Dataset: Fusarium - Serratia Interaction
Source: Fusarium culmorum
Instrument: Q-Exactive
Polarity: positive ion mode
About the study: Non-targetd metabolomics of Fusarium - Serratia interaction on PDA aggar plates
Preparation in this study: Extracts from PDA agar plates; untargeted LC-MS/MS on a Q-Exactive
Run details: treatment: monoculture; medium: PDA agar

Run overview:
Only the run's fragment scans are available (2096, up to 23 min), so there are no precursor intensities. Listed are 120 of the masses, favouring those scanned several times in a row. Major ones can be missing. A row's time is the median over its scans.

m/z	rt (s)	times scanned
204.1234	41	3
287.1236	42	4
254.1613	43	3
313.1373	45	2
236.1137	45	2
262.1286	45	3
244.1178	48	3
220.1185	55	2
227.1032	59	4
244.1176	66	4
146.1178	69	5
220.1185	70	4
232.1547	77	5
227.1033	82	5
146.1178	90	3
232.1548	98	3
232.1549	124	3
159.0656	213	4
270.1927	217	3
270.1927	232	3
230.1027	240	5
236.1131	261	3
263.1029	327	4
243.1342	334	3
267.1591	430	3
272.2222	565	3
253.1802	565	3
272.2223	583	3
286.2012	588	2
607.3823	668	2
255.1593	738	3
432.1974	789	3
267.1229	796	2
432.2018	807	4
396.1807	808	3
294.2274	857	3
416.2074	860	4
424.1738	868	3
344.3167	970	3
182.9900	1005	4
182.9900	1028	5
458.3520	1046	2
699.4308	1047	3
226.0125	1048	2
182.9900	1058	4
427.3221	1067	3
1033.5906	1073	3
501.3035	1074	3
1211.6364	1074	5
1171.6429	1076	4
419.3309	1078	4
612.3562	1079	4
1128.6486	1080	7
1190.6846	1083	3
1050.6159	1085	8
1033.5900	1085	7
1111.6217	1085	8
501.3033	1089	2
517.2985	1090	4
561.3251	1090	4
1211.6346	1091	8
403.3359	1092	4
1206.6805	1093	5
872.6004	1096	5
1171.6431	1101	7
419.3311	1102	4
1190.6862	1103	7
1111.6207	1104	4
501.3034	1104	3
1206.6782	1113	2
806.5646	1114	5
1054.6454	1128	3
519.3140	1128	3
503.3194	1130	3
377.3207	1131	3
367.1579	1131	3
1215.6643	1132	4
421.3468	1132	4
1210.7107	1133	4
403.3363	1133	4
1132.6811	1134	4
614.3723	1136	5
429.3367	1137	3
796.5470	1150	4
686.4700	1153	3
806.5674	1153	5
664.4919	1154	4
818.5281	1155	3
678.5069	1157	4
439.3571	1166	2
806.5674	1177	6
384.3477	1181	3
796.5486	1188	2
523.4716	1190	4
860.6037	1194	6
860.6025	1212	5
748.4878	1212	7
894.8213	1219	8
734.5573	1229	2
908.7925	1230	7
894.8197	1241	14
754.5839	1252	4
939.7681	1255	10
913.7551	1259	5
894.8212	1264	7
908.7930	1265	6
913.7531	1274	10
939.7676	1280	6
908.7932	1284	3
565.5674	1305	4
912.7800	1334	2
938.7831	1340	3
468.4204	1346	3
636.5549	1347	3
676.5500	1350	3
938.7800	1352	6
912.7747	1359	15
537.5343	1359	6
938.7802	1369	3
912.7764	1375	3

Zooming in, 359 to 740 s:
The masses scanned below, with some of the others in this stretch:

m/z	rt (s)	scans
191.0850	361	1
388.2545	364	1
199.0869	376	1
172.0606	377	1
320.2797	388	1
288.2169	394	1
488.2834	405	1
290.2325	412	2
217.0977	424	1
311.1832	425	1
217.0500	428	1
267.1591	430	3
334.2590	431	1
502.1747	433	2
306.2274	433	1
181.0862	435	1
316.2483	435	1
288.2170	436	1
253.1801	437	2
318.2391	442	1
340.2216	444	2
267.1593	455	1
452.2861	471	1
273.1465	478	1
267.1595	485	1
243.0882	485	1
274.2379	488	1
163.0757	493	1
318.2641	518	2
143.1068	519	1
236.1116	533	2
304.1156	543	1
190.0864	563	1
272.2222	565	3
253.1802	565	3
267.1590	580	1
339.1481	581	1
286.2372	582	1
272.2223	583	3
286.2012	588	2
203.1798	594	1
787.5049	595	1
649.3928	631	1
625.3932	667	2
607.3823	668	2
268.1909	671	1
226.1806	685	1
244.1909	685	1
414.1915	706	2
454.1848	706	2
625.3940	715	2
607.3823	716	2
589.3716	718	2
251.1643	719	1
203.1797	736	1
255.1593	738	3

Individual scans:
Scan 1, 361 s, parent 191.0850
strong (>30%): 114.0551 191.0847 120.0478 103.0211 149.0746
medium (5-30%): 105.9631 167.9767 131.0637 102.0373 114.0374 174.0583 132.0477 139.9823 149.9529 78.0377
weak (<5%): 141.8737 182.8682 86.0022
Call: Composition C7H15N2O2S+; not identified further. Confidence 1.00. Likely class: Carboxylic acids and derivatives.
Annotated peaks:
191.0847: C7H15N2O2S+ precursor
174.0583: C7H12NO2S+
149.0746: C5H13N2OS+
132.0477: C5H10NOS+
131.0637: C5H11N2S+
120.0478: C4H10NOS+
114.0551: C5H8NO2+
114.0374: C5H8NS+
103.0211: C4H7OS+
102.0373: C4H8NS+
78.0377: C2H8NS+

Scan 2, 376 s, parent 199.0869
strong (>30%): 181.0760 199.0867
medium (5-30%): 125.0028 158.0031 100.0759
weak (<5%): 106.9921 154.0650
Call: Ion C12H11N2O+, likely [M+H]+ of C12H10N2O; structure open. Confidence 0.97.
Annotated peaks:
199.0867: C12H11N2O+ precursor
181.0760: C12H9N2+
154.0650: C11H8N+
Chance of each structure for C12H10N2O [M+H]+:
0.18 OCc1nccc2c1[nH]c1ccccc12
0.09 9H-pyrido[3,4-b]indol-3-ylmethanol, OCc1cc2c(cn1)[nH]c1ccccc12
0.73 none of these

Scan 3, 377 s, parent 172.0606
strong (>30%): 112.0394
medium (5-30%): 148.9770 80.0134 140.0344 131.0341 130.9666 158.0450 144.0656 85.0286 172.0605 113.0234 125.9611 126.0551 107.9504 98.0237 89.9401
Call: Ion C7H10NO4+, likely [M+H]+ of C7H9NO4; structure open. Confidence 0.90. Likely class: Carboxylic acids and derivatives.
Annotated peaks:
172.0605: C7H10NO4+ precursor
158.0450: C6H8NO4+
144.0656: C6H10NO3+
140.0344: C6H6NO3+
131.0341: C5H7O4+
126.0551: C6H8NO2+
113.0234: C5H5O3+
112.0394: C5H6NO2+
98.0237: C4H4NO2+
85.0286: C4H5O2+
80.0134: C4H2NO+
Chance of each structure for C7H9NO4 [M+H]+:
0.15 dimethyl 2-cyanobutanedioate, COC(=O)CC(C#N)C(=O)OC
0.12 dimethyl 2-isocyanobutanedioate, [C-]#[N+]C(CC(=O)OC)C(=O)OC
0.73 none of these

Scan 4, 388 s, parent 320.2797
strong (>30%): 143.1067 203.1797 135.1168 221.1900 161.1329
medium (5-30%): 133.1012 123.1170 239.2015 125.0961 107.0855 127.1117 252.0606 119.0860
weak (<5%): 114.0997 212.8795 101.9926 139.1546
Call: Best ion formula, uncertain: C17H38NO4+. Confidence 0.80.
Annotated peaks:
239.2015: C15H27O2+
221.1900: C15H25O+
203.1797: C15H23+
161.1329: C12H17+
143.1067: C8H15O2+
135.1168: C10H15+
133.1012: C10H13+
127.1117: C8H15O+
125.0961: C8H13O+
123.1170: C9H15+
119.0860: C9H11+
107.0855: C8H11+

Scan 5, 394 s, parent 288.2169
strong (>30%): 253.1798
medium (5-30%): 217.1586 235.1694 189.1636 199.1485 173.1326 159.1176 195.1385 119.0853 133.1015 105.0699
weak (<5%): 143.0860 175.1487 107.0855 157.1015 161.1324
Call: Ion C15H30NO4+, likely [M+NH4]+ of C15H26O4; structure open. Confidence 0.99. Likely class: Prenol lipids.
Annotated peaks:
253.1798: C15H25O3+
235.1694: C15H23O2+
217.1586: C15H21O+
199.1485: C15H19+
195.1385: C12H19O2+
189.1636: C14H21+
175.1487: C13H19+
173.1326: C13H17+
161.1324: C12H17+
159.1176: C12H15+
157.1015: C12H13+
143.0860: C11H11+
133.1015: C10H13+
119.0853: C9H11+
107.0855: C8H11+
105.0699: C8H9+

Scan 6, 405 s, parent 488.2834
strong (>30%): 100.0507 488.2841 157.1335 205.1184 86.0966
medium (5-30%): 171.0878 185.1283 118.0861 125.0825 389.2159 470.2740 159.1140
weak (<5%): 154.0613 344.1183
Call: By mass alone: 171.0878 C6H11N4O2+, 118.0861 C5H12NO2+, 100.0507 C3H6N3O+, 86.0966 C5H12N+. Often a marker: 86.0966 (leucine or isoleucine immonium); isomers are possible. No confident formula. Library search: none.

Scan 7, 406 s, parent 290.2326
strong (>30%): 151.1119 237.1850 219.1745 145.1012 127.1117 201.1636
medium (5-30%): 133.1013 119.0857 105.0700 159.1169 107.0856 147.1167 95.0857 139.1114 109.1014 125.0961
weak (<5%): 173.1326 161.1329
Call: Ion C15H32NO4+, likely [M+NH4]+ of C15H28O4; structure open. Confidence 0.95.
Annotated peaks:
237.1850: C15H25O2+
219.1745: C15H23O+
201.1636: C15H21+
173.1326: C13H17+
161.1329: C12H17+
159.1169: C12H15+
151.1119: C10H15O+
147.1167: C11H15+
145.1012: C11H13+
139.1114: C9H15O+
133.1013: C10H13+
127.1117: C8H15O+
125.0961: C8H13O+
119.0857: C9H11+
109.1014: C8H13+
107.0856: C8H11+
105.0700: C8H9+
95.0857: C7H11+

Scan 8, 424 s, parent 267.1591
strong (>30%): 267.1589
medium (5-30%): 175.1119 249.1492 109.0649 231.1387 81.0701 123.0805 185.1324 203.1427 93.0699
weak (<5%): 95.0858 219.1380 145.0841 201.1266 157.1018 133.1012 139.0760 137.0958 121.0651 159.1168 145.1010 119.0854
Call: Ion C15H23O4+, likely [M+H]+ of C15H22O4; structure open. Confidence 0.77.
Annotated peaks:
267.1589: C15H23O4+ precursor
249.1492: C15H21O3+
231.1387: C15H19O2+
219.1380: C14H19O2+
203.1427: C14H19O+
201.1266: C14H17O+
185.1324: C14H17+
175.1119: C12H15O+
159.1168: C12H15+
157.1018: C12H13+
145.1010: C11H13+
139.0760: C8H11O2+
137.0958: C9H13O+
133.1012: C10H13+
123.0805: C8H11O+
121.0651: C8H9O+
119.0854: C9H11+
109.0649: C7H9O+
95.0858: C7H11+
93.0699: C7H9+
81.0701: C6H9+

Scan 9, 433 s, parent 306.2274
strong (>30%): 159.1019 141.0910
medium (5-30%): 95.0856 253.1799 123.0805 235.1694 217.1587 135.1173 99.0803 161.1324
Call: Best ion formula, uncertain: C15H32NO5+. Another ion of the same compound would help confirm this. Confidence 0.64.
Annotated peaks:
253.1799: C15H25O3+
235.1694: C15H23O2+
217.1587: C15H21O+
161.1324: C12H17+
159.1019: C8H15O3+
141.0910: C8H13O2+
135.1173: C10H15+
123.0805: C8H11O+
99.0803: C6H11O+
95.0856: C7H11+

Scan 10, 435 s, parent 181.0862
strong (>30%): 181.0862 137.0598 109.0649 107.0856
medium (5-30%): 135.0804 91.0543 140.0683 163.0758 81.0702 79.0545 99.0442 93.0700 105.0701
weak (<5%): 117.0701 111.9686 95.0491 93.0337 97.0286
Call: Composition C10H13O3+; not identified further. Confidence 1.00.
Annotated peaks:
181.0862: C10H13O3+ precursor
163.0758: C10H11O2+
137.0598: C8H9O2+
135.0804: C9H11O+
117.0701: C9H9+
109.0649: C7H9O+
107.0856: C8H11+
105.0701: C8H9+
99.0442: C5H7O2+
97.0286: C5H5O2+
95.0491: C6H7O+
93.0700: C7H9+
93.0337: C6H5O+
91.0543: C7H7+
81.0702: C6H9+
79.0545: C6H7+

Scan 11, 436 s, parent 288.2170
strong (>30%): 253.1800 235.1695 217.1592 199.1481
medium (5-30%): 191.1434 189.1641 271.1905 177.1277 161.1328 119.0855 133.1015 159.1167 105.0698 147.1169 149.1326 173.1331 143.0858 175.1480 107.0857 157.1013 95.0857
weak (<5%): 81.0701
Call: Composition C15H30NO4+; not identified further. Confidence 1.00. Likely class: Prenol lipids.
Annotated peaks:
271.1905: C15H27O4+
253.1800: C15H25O3+
235.1695: C15H23O2+
217.1592: C15H21O+
199.1481: C15H19+
191.1434: C13H19O+
189.1641: C14H21+
177.1277: C12H17O+
175.1480: C13H19+
173.1331: C13H17+
161.1328: C12H17+
159.1167: C12H15+
157.1013: C12H13+
149.1326: C11H17+
147.1169: C11H15+
143.0858: C11H11+
133.1015: C10H13+
119.0855: C9H11+
107.0857: C8H11+
105.0698: C8H9+
95.0857: C7H11+
81.0701: C6H9+

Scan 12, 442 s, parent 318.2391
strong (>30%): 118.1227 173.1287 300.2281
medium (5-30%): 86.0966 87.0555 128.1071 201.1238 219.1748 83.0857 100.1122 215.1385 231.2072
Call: Ion C15H32N3O4+, likely [M+H]+ of C15H31N3O4; structure open. Confidence 0.86.
Annotated peaks:
300.2281: C15H30N3O3+
231.2072: C12H27N2O2+
215.1385: C10H19N2O3+
201.1238: C9H17N2O3+
173.1287: C8H17N2O2+
128.1071: C7H14NO+
118.1227: C6H16NO+
100.1122: C6H14N+
87.0555: C3H7N2O+
86.0966: C5H12N+
83.0857: C6H11+

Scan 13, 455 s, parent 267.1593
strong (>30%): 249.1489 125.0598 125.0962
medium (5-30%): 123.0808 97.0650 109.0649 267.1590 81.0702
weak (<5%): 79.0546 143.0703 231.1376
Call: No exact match. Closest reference: 7-oxabicyclo[4.1.0]hept-3-ylmethyl7-oxabicyclo[4.1.0]heptane-3-carboxylate, O=C(OCC1CCC2OC2C1)C1CCC2OC2C1 ([M+H]+ 253.1434), shifted by +14.0157 (+CH2). Ion C15H23O4+, neutral C15H22O4. The scaffold is a hypothesis.
Annotated peaks:
267.1590: C15H23O4+ precursor
249.1489: C15H21O3+
231.1376: C15H19O2+
143.0703: C7H11O3+
125.0962: C8H13O+
125.0598: C7H9O2+
123.0808: C8H11O+
109.0649: C7H9O+
97.0650: C6H9O+
81.0702: C6H9+
79.0546: C6H7+

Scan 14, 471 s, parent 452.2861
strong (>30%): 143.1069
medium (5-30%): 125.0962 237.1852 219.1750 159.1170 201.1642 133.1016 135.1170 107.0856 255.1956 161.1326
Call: Ion C21H42NO9+, likely [M+NH4]+ of C21H38O9; structure open. Confidence 0.99.
Annotated peaks:
255.1956: C15H27O3+
237.1852: C15H25O2+
219.1750: C15H23O+
201.1642: C15H21+
161.1326: C12H17+
159.1170: C12H15+
143.1069: C8H15O2+
135.1170: C10H15+
133.1016: C10H13+
125.0962: C8H13O+
107.0856: C8H11+

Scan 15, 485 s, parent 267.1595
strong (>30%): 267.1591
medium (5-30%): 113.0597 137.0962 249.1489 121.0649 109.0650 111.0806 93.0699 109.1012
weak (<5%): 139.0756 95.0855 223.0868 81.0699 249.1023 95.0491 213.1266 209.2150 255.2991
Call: Composition C15H23O4+; not identified further. Confidence 0.99.
Annotated peaks:
267.1591: C15H23O4+ precursor
249.1489: C15H21O3+
213.1266: C15H17O+
139.0756: C8H11O2+
137.0962: C9H13O+
121.0649: C8H9O+
113.0597: C6H9O2+
111.0806: C7H11O+
109.1012: C8H13+
109.0650: C7H9O+
95.0855: C7H11+
95.0491: C6H7O+
93.0699: C7H9+
81.0699: C6H9+

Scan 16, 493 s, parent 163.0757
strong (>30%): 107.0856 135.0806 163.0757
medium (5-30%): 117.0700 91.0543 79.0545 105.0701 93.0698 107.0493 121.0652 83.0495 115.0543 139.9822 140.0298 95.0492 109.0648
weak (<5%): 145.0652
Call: Composition C10H11O2+; not identified further. Confidence 1.00.
Annotated peaks:
163.0757: C10H11O2+ precursor
145.0652: C10H9O+
135.0806: C9H11O+
121.0652: C8H9O+
117.0700: C9H9+
115.0543: C9H7+
109.0648: C7H9O+
107.0856: C8H11+
107.0493: C7H7O+
105.0701: C8H9+
95.0492: C6H7O+
93.0698: C7H9+
91.0543: C7H7+
83.0495: C5H7O+
79.0545: C6H7+

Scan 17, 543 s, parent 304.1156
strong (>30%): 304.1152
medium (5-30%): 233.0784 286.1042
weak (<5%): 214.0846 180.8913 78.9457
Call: Best ion formula, uncertain: C14H19NNaO5+. Confidence 0.88.
Annotated peaks:
304.1152: C14H19NNaO5+ precursor
286.1042: C14H17NNaO4+
233.0784: C11H14NaO4+
214.0846: C11H13NNaO2+

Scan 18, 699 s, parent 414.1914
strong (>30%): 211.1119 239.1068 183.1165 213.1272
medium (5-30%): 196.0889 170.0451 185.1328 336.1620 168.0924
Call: Composition C23H28NO6+; not identified further. Confidence 0.98.
Annotated peaks:
239.1068: C16H15O2+
213.1272: C15H17O+
211.1119: C15H15O+
185.1328: C14H17+
183.1165: C14H15+
170.0451: C7H8NO4+

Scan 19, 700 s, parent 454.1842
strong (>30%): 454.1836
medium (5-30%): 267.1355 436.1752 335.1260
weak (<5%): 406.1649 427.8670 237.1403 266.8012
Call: Composition C23H29NNaO7+; not identified further. Confidence 0.94. Likely class: Prenol lipids. Another ion of the same compound would help confirm this.
Annotated peaks:
454.1836: C23H29NNaO7+ precursor
436.1752: C23H27NNaO6+
406.1649: C22H25NNaO5+
335.1260: C19H20NaO4+
267.1355: C16H20NaO2+

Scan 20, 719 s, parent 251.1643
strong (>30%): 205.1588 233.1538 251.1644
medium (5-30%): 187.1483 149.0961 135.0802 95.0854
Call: Ion C15H23O3+, likely [M+H]+ of C15H22O3; structure open. Confidence 0.99.
Annotated peaks:
251.1644: C15H23O3+ precursor
233.1538: C15H21O2+
205.1588: C14H21O+
187.1483: C14H19+
149.0961: C10H13O+
135.0802: C9H11O+
95.0854: C7H11+

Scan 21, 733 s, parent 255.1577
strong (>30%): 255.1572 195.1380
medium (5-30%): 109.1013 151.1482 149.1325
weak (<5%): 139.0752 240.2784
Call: Level 4: C12H24NaO4+.
Annotated peaks:
255.1572: C12H24NaO4+ precursor
195.1380: C12H19O2+
151.1482: C11H19+
149.1325: C11H17+
139.0752: C8H11O2+
109.1013: C8H13+

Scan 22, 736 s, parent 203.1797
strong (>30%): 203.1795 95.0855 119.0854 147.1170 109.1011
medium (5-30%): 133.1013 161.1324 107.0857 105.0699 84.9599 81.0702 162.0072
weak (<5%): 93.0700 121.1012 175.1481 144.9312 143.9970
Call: Composition C15H23+; not identified further. Confidence 1.00.
Annotated peaks:
203.1795: C15H23+ precursor
175.1481: C13H19+
161.1324: C12H17+
147.1170: C11H15+
133.1013: C10H13+
121.1012: C9H13+
119.0854: C9H11+
109.1011: C8H13+
107.0857: C8H11+
105.0699: C8H9+
95.0855: C7H11+
93.0700: C7H9+
81.0702: C6H9+

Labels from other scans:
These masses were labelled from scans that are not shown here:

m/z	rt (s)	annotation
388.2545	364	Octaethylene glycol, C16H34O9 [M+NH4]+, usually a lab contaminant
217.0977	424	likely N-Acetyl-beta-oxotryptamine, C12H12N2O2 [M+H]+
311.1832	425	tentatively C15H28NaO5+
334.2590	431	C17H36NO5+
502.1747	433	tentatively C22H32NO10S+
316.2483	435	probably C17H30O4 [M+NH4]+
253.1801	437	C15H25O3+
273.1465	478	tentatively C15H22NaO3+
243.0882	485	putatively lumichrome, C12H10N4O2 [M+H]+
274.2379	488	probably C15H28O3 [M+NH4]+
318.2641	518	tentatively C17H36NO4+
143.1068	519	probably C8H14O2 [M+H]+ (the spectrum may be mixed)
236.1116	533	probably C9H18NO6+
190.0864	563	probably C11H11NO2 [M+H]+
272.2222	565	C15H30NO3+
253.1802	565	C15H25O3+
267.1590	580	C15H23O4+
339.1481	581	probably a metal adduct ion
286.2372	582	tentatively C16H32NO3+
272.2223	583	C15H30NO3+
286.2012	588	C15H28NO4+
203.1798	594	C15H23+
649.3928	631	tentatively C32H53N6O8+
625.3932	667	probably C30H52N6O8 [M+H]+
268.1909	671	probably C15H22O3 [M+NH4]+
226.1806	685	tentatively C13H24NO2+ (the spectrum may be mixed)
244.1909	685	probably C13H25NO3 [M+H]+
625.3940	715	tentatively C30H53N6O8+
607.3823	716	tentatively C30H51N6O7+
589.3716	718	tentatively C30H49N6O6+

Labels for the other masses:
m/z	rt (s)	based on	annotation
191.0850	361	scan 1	C7H15N2O2S+
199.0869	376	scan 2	probably C12H10N2O [M+H]+
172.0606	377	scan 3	probably C7H9NO4 [M+H]+
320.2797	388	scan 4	tentatively C17H38NO4+
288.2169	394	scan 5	probably C15H26O4 [M+NH4]+
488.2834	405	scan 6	no label
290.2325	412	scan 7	probably C15H28O4 [M+NH4]+
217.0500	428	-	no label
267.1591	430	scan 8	probably C15H22O4 [M+H]+
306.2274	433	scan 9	tentatively C15H32NO5+
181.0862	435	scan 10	C10H13O3+
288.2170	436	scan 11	C15H30NO4+
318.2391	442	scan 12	probably C15H31N3O4 [M+H]+
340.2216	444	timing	probably [M+Na]+ of the molecule that gives 318.2391 (C15H31N3O4)
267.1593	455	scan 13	probably C15H22O4 [M+H]+
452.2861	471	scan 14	probably C21H38O9 [M+NH4]+
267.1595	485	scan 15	C15H23O4+
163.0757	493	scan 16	C10H11O2+
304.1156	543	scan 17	tentatively C14H19NNaO5+
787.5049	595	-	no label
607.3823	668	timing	probably [M+H-H2O]+ of the molecule that gives 625.3932 (C30H52N6O8)
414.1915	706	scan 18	C23H28NO6+
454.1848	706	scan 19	probably C23H29NNaO7+
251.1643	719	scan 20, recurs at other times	probably C15H22O3 [M+H]+ (perhaps background, or a peak's tail)
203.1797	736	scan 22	C15H23+
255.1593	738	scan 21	C12H24NaO4+

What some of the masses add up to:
- At 442 s, 2 masses probably come from one molecule, C15H31N3O4: 318.2391 [M+H]+ and 340.2216 [M+Na]+.
- At 667 s, 2 masses probably come from one molecule, C30H52N6O8: 625.3932 [M+H]+ and 607.3823 [M+H-H2O]+.